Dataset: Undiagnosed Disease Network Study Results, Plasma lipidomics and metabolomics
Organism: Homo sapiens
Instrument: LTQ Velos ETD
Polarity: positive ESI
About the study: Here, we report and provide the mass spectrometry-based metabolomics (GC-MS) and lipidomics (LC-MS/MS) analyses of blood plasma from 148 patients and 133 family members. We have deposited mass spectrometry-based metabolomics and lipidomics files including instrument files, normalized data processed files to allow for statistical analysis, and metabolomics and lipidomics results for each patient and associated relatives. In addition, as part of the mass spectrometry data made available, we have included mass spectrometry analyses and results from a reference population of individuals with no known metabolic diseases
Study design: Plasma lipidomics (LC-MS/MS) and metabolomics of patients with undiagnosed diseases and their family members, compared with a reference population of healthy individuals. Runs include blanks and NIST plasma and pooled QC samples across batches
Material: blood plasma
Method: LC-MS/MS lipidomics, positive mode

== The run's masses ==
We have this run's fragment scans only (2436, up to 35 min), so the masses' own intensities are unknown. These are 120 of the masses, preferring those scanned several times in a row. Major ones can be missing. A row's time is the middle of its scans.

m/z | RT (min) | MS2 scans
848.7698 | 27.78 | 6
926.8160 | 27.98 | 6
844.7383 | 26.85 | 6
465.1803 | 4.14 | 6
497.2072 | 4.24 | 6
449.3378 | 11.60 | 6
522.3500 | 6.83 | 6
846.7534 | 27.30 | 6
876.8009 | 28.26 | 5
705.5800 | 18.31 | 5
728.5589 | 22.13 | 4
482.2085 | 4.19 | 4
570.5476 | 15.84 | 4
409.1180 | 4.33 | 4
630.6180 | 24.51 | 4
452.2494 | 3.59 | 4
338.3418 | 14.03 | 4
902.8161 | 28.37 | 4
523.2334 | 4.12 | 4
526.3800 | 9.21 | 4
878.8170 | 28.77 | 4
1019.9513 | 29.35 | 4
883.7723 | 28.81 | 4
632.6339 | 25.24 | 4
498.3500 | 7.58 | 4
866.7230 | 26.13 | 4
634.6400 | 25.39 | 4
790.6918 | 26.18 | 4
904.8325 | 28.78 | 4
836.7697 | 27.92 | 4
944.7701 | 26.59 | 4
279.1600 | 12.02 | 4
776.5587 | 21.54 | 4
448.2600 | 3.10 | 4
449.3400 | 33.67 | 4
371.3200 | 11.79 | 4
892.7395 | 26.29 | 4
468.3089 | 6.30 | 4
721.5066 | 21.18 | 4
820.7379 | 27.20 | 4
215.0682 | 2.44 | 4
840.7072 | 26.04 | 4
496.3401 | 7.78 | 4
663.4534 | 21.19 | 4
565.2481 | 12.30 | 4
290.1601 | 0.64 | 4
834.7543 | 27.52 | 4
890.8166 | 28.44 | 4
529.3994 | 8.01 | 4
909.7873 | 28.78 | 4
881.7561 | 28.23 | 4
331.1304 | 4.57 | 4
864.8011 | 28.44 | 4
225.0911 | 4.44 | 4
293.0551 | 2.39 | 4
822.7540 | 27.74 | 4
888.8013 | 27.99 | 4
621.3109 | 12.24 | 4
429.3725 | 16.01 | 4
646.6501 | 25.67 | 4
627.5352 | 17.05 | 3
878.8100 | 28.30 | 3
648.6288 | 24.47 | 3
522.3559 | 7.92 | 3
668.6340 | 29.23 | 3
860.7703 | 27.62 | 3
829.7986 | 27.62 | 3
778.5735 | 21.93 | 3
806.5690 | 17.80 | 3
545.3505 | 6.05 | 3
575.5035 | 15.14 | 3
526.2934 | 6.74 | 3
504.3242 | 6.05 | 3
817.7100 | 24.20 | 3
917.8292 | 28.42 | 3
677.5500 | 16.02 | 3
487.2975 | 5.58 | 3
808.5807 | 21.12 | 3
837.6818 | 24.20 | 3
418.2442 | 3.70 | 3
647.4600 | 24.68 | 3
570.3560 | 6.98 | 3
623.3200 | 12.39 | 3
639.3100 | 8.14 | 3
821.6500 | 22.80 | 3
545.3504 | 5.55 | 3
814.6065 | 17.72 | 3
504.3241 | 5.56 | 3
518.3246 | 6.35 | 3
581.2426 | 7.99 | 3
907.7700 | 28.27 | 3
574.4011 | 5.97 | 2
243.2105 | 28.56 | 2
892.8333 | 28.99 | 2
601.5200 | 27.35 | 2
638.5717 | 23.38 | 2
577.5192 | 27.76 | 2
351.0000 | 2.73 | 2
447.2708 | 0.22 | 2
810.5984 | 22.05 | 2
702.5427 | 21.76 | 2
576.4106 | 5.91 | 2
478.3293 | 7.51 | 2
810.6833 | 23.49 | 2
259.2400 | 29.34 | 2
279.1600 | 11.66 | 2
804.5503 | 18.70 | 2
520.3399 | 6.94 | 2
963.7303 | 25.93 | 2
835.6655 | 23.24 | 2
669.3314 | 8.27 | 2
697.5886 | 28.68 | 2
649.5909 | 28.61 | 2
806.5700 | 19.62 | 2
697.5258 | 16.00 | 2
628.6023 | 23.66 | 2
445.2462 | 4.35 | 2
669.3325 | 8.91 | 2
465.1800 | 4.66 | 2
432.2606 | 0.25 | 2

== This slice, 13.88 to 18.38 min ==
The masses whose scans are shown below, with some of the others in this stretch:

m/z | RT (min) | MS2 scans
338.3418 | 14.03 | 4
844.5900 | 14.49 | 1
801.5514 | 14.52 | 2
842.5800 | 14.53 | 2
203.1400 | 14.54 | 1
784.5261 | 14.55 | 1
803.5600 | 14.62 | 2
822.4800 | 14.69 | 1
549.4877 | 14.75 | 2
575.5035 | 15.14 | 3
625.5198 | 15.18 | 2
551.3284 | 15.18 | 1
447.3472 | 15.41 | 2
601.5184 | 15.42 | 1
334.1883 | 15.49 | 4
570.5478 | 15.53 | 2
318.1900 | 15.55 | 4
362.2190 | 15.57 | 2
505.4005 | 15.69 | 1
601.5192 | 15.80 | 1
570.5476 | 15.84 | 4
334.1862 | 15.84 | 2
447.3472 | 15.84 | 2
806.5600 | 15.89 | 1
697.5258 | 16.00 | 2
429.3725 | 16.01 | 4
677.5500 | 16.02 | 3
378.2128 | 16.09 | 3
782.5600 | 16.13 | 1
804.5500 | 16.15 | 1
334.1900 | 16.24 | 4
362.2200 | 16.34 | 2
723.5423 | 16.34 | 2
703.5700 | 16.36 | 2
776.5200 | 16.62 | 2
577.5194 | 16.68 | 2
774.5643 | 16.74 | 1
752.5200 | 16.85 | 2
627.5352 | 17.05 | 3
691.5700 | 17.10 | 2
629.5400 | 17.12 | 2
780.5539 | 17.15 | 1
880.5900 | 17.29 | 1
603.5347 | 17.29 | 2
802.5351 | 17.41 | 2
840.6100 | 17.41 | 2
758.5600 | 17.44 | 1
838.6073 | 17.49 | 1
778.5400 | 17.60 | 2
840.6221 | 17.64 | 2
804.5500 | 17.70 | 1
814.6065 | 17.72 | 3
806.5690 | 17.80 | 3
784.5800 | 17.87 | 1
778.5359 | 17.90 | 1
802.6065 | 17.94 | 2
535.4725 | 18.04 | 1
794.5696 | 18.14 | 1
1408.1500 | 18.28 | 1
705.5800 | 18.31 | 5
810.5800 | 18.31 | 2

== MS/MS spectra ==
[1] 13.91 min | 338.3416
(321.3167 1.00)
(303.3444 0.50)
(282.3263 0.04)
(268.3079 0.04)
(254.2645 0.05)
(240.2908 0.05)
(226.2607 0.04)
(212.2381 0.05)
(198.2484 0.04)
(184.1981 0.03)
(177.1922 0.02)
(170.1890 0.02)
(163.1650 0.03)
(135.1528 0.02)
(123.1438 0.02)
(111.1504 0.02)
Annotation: Ion formula C22H44NO+; adduct and structure open.
Peak assignments: m/z 321.3167 C22H41O+ | m/z 212.2381 C14H30N+

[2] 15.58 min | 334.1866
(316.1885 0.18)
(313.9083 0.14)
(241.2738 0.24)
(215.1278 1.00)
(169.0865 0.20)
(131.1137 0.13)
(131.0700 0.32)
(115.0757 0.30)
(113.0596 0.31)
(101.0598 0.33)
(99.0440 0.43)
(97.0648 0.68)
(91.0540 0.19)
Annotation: Ion formula probably C15H28NO7+. A better scan would help confirm this.
Peak assignments: m/z 215.1278 C11H19O4+ | m/z 169.0865 C9H13O3+ | m/z 131.0700 C6H11O3+ | m/z 115.0757 C6H11O2+ | m/z 113.0596 C6H9O2+ | m/z 101.0598 C5H9O2+ | m/z 99.0440 C5H7O2+ | m/z 97.0648 C6H9O+ | m/z 91.0540 C7H7+

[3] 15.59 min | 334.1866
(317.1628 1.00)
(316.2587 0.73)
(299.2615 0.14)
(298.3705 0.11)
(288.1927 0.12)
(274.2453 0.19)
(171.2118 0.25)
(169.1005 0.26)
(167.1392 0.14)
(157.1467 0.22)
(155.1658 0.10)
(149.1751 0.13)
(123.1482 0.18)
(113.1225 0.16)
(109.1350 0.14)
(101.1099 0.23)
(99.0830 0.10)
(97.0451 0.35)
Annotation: Ion formula probably C15H28NO7+. A better scan would help confirm this.

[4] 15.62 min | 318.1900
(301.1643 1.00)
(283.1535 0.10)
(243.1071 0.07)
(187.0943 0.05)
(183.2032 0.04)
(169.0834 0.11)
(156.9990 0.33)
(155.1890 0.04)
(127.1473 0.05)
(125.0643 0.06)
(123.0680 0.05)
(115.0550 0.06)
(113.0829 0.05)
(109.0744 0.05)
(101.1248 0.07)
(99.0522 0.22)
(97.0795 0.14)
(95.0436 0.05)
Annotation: Likely formula C15H24O6 ([M+NH4]+, ion C15H28NO6+). A better scan would help confirm this.
Peak assignments: m/z 301.1643 C15H25O6+ | m/z 283.1535 C15H23O5+ | m/z 127.1473 C9H19+ | m/z 115.0550 C9H7+

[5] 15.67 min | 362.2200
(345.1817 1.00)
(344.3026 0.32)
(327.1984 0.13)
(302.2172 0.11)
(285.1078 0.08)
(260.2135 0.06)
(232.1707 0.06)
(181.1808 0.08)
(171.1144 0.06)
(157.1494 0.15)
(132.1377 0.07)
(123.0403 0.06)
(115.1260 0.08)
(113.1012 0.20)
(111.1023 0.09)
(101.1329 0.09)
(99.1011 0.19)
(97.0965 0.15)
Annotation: By mass alone: 132.1377 C7H18NO+, 101.1329 C7H17+. Formula: undetermined. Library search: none.

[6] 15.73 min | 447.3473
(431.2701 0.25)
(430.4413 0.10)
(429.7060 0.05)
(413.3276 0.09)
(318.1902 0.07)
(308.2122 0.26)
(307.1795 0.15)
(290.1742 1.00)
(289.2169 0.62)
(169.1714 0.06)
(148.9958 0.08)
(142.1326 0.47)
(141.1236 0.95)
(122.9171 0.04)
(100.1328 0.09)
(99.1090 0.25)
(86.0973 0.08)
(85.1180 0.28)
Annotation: Ion formula probably C28H47O4+. Much of the strong signal is not assigned to this ion.

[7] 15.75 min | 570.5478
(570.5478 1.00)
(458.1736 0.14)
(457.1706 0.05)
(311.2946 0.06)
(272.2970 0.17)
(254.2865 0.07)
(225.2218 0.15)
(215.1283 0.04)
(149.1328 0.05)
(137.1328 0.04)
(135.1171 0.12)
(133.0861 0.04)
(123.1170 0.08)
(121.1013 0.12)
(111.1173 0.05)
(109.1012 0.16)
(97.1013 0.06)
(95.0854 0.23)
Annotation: By mass alone: 149.1328 C11H17+, 137.1328 C10H17+, 135.1171 C10H15+, 123.1170 C9H15+, 121.1013 C9H13+, 111.1173 C8H15+, 109.1012 C8H13+, 97.1013 C7H13+, 95.0854 C7H11+. Formula: undetermined. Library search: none.

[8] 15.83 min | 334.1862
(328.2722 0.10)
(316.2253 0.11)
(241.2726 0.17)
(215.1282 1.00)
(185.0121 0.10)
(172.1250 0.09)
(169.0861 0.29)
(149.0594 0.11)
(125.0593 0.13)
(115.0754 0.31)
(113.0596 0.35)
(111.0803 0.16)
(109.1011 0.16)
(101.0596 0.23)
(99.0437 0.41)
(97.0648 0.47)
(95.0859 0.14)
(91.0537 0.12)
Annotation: Tentative formulas, best first: C15H28NO7+ 0.66. If C15H28NO7+: fragments: 215.1282 C11H19O4+, 169.0861 C9H13O3+, 149.0594 C9H9O2+, 125.0593 C7H9O2+, 115.0754 C6H11O2+, 113.0596 C6H9O2+, 111.0803 C7H11O+, 109.1011 C8H13+, 101.0596 C5H9O2+, 99.0437 C5H7O2+, 97.0648 C6H9O+, 95.0859 C7H11+, 91.0537 C7H7+. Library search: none.

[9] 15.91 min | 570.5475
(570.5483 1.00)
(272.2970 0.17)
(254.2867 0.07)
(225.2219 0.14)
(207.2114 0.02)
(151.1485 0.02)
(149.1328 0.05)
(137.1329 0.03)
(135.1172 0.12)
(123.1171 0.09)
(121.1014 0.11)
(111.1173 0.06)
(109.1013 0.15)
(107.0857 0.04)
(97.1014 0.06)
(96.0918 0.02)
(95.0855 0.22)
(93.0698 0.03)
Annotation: By mass alone: 151.1485 C11H19+, 149.1328 C11H17+, 137.1329 C10H17+, 135.1172 C10H15+, 123.1171 C9H15+, 121.1014 C9H13+, 111.1173 C8H15+, 109.1013 C8H13+, 107.0857 C8H11+, 97.1014 C7H13+, 95.0855 C7H11+, 93.0698 C7H9+. Formula: undetermined. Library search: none.

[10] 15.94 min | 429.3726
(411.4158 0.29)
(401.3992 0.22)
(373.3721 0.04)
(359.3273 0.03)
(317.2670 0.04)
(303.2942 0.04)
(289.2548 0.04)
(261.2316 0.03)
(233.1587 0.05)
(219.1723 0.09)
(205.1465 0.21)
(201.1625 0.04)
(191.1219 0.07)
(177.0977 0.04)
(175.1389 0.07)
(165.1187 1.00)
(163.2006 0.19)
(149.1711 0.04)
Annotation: Ion formula C29H49O2+; adduct and structure open. A better scan would help confirm this. Much of the strong signal is not assigned to this ion.

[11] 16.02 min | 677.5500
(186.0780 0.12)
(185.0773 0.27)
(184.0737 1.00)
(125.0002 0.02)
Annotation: Likely inorganic or metal-containing ion. A better scan would help confirm this.

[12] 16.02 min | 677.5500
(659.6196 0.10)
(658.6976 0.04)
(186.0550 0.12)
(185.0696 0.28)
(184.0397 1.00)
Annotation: Likely inorganic or metal-containing ion. A better scan would help confirm this.

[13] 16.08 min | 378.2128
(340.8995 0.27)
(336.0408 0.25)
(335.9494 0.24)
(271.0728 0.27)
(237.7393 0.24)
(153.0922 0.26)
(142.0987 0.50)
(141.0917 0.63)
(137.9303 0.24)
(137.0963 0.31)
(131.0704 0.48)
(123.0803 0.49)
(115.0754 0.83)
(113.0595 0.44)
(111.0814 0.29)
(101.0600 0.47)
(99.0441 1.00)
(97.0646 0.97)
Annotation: Ion formula probably C17H32NO8+. This spectrum alone may not be enough to confirm it.
Peak assignments: m/z 141.0917 C8H13O2+ | m/z 137.0963 C9H13O+ | m/z 131.0704 C6H11O3+ | m/z 123.0803 C8H11O+ | m/z 115.0754 C6H11O2+ | m/z 113.0595 C6H9O2+ | m/z 111.0814 C7H11O+ | m/z 101.0600 C5H9O2+ | m/z 99.0441 C5H7O2+ | m/z 97.0646 C6H9O+

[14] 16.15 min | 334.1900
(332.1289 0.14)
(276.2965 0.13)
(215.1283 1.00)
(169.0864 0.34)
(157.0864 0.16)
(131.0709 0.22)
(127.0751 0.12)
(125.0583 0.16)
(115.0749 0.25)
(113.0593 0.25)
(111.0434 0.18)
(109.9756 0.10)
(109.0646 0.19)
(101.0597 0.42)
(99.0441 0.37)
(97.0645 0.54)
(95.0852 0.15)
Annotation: By mass alone: 157.0864 C8H13O3+, 131.0709 C6H11O3+, 95.0852 C7H11+. Formula: undetermined. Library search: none.

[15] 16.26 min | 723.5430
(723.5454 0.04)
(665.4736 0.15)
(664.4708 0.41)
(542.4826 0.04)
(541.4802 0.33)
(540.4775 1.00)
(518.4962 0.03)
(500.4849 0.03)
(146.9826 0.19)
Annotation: Likely formula C39H77N2O6P ([M+Na]+, ion C39H77N2NaO6P+). A better scan would help confirm this.
Peak assignments: m/z 723.5454 precursor | m/z 664.4708 C36H68NNaO6P+ | m/z 146.9826 C2H5NaO4P+

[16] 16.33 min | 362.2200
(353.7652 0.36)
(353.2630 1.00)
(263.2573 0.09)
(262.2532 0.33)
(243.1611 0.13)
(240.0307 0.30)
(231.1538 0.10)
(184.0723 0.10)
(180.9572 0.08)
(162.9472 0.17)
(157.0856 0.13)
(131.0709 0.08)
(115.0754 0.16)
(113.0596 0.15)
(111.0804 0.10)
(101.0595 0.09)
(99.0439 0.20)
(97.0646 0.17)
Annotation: By mass alone: 131.0709 C6H11O3+. Formula: undetermined. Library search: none.

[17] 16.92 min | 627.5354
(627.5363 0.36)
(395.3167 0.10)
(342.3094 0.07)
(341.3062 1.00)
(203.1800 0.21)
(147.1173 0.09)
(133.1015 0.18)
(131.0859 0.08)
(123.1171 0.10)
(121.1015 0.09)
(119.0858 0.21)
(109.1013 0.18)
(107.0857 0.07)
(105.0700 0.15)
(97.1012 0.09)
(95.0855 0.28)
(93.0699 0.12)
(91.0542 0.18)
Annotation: Ion formula probably C41H71O4+.
Peak assignments: m/z 627.5363 precursor | m/z 395.3167 C24H43O4+ | m/z 341.3062 C21H41O3+ | m/z 203.1800 C15H23+ | m/z 147.1173 C11H15+ | m/z 133.1015 C10H13+ | m/z 131.0859 C10H11+ | m/z 123.1171 C9H15+ | m/z 121.1015 C9H13+ | m/z 119.0858 C9H11+ | m/z 109.1013 C8H13+ | m/z 107.0857 C8H11+ | m/z 105.0700 C8H9+ | m/z 97.1012 C7H13+ | m/z 95.0855 C7H11+ | m/z 93.0699 C7H9+ | m/z 91.0542 C7H7+

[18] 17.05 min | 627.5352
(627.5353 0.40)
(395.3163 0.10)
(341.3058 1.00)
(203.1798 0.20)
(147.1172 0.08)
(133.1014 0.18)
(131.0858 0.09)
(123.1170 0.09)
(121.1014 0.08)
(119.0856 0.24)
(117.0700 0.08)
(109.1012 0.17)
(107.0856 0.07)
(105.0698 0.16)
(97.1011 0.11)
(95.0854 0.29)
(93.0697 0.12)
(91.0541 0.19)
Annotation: Ion formula probably C41H71O4+.
Peak assignments: m/z 627.5353 precursor | m/z 395.3163 C24H43O4+ | m/z 341.3058 C21H41O3+ | m/z 203.1798 C15H23+ | m/z 147.1172 C11H15+ | m/z 133.1014 C10H13+ | m/z 131.0858 C10H11+ | m/z 123.1170 C9H15+ | m/z 121.1014 C9H13+ | m/z 119.0856 C9H11+ | m/z 117.0700 C9H9+ | m/z 109.1012 C8H13+ | m/z 107.0856 C8H11+ | m/z 105.0698 C8H9+ | m/z 97.1011 C7H13+ | m/z 95.0854 C7H11+ | m/z 93.0697 C7H9+ | m/z 91.0541 C7H7+

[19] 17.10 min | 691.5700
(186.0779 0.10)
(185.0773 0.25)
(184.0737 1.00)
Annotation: Tentatively the lipid SM 33:0;O2 (C38H79N2O6P, [M+H]+). A better scan would help confirm this.
Peak assignments: m/z 184.0737 C5H15NO4P+

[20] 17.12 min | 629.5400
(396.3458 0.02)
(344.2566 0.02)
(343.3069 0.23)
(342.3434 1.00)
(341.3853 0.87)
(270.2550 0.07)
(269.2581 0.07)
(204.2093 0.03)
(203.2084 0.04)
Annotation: Ion formula probably C41H71O4+. The selected precursor is its M+2 isotope peak.

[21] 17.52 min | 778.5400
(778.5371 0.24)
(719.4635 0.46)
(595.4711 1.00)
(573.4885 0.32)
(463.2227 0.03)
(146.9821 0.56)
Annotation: Ion formula probably C42H78NNaO8P+.
Peak assignments: m/z 778.5371 precursor | m/z 719.4635 C39H69NaO8P+ | m/z 146.9821 C2H5NaO4P+

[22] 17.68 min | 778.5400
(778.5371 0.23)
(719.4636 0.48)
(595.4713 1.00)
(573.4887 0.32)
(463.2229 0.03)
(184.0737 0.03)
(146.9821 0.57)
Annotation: Ion formula probably C42H78NNaO8P+.
Peak assignments: m/z 778.5371 precursor | m/z 719.4636 C39H69NaO8P+ | m/z 146.9821 C2H5NaO4P+

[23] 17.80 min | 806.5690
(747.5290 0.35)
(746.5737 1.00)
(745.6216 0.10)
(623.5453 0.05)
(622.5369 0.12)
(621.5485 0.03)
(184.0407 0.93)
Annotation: Ion formula probably C46H81NO8P+.

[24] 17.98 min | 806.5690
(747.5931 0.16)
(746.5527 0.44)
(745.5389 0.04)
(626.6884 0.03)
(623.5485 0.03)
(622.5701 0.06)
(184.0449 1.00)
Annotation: Ion formula probably C46H81NO8P+.

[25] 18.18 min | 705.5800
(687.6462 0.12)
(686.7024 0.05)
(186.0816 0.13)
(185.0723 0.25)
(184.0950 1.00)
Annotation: Ion formula probably C40H82O7P+. A better scan would help confirm this. Much of the strong signal is not assigned to this ion.

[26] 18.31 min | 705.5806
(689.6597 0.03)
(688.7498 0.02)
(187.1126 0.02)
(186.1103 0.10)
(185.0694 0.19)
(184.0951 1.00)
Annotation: Ion formula probably C40H82O7P+. A better scan would help confirm this. Much of the strong signal is not assigned to this ion.

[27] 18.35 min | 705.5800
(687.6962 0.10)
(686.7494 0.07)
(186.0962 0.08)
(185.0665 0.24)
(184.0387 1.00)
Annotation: Ion formula probably C40H82O7P+. A better scan would help confirm this. Much of the strong signal is not assigned to this ion.

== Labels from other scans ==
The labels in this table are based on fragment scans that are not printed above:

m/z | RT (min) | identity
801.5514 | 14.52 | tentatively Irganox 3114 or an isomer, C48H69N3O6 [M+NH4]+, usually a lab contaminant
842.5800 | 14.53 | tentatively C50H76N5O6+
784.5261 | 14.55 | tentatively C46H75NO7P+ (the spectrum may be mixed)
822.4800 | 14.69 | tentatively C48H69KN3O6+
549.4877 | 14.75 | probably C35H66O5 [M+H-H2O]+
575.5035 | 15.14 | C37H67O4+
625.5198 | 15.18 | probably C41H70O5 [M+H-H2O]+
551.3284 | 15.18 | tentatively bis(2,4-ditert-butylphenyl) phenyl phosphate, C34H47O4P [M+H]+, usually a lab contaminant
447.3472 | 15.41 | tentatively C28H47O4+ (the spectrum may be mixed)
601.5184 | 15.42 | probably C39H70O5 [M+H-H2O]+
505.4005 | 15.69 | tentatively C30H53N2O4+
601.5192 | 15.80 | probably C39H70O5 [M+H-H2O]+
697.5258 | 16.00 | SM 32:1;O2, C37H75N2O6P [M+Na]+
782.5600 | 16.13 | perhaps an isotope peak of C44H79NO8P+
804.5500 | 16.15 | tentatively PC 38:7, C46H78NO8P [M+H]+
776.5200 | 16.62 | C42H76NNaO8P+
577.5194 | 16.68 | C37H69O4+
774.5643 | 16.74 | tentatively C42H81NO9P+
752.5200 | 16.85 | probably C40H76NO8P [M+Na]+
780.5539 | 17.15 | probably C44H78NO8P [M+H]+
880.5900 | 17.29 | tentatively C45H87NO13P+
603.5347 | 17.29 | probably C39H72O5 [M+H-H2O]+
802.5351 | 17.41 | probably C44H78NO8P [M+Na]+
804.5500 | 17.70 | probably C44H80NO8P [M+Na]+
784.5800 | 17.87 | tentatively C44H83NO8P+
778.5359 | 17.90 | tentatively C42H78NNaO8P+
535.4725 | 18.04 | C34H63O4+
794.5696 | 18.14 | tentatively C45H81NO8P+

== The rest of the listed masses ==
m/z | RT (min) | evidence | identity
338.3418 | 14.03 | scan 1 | C22H44NO+
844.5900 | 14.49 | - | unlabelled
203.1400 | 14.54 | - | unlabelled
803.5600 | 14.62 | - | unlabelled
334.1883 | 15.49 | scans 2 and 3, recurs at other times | tentatively C15H28NO7+ (perhaps background, or a peak's tail)
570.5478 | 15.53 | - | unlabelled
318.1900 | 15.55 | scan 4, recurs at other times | probably C15H24O6 [M+NH4]+ (perhaps background, or a peak's tail)
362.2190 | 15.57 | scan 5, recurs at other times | unlabelled (perhaps background, or a peak's tail)
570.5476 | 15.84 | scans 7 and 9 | unlabelled
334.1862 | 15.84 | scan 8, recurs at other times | unlabelled (perhaps background, or a peak's tail)
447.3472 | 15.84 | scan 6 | tentatively C28H47O4+ (the spectrum may be mixed)
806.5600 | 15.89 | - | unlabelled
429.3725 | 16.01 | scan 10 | probably C29H49O2+ (the spectrum may be mixed)
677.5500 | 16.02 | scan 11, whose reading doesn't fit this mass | unlabelled
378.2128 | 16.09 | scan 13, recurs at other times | tentatively C17H32NO8+ (perhaps background, or a peak's tail)
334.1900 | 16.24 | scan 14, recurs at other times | unlabelled (perhaps background, or a peak's tail)
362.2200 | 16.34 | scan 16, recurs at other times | unlabelled (perhaps background, or a peak's tail)
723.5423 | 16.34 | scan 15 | probably C39H77N2O6P [M+Na]+
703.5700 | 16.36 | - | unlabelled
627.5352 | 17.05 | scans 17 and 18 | tentatively C41H71O4+
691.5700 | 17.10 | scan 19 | tentatively SM 33:0;O2, C38H79N2O6P [M+H]+
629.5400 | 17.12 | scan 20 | perhaps an isotope peak of C41H71O4+
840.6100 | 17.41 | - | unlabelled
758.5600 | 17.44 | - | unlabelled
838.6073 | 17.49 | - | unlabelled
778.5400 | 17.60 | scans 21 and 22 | tentatively C42H78NNaO8P+
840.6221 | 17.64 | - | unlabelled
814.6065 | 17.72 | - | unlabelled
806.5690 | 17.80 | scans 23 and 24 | tentatively C46H81NO8P+
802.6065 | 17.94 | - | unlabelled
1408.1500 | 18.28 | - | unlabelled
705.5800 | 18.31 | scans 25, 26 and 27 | tentatively C40H82O7P+ (the spectrum may be mixed)
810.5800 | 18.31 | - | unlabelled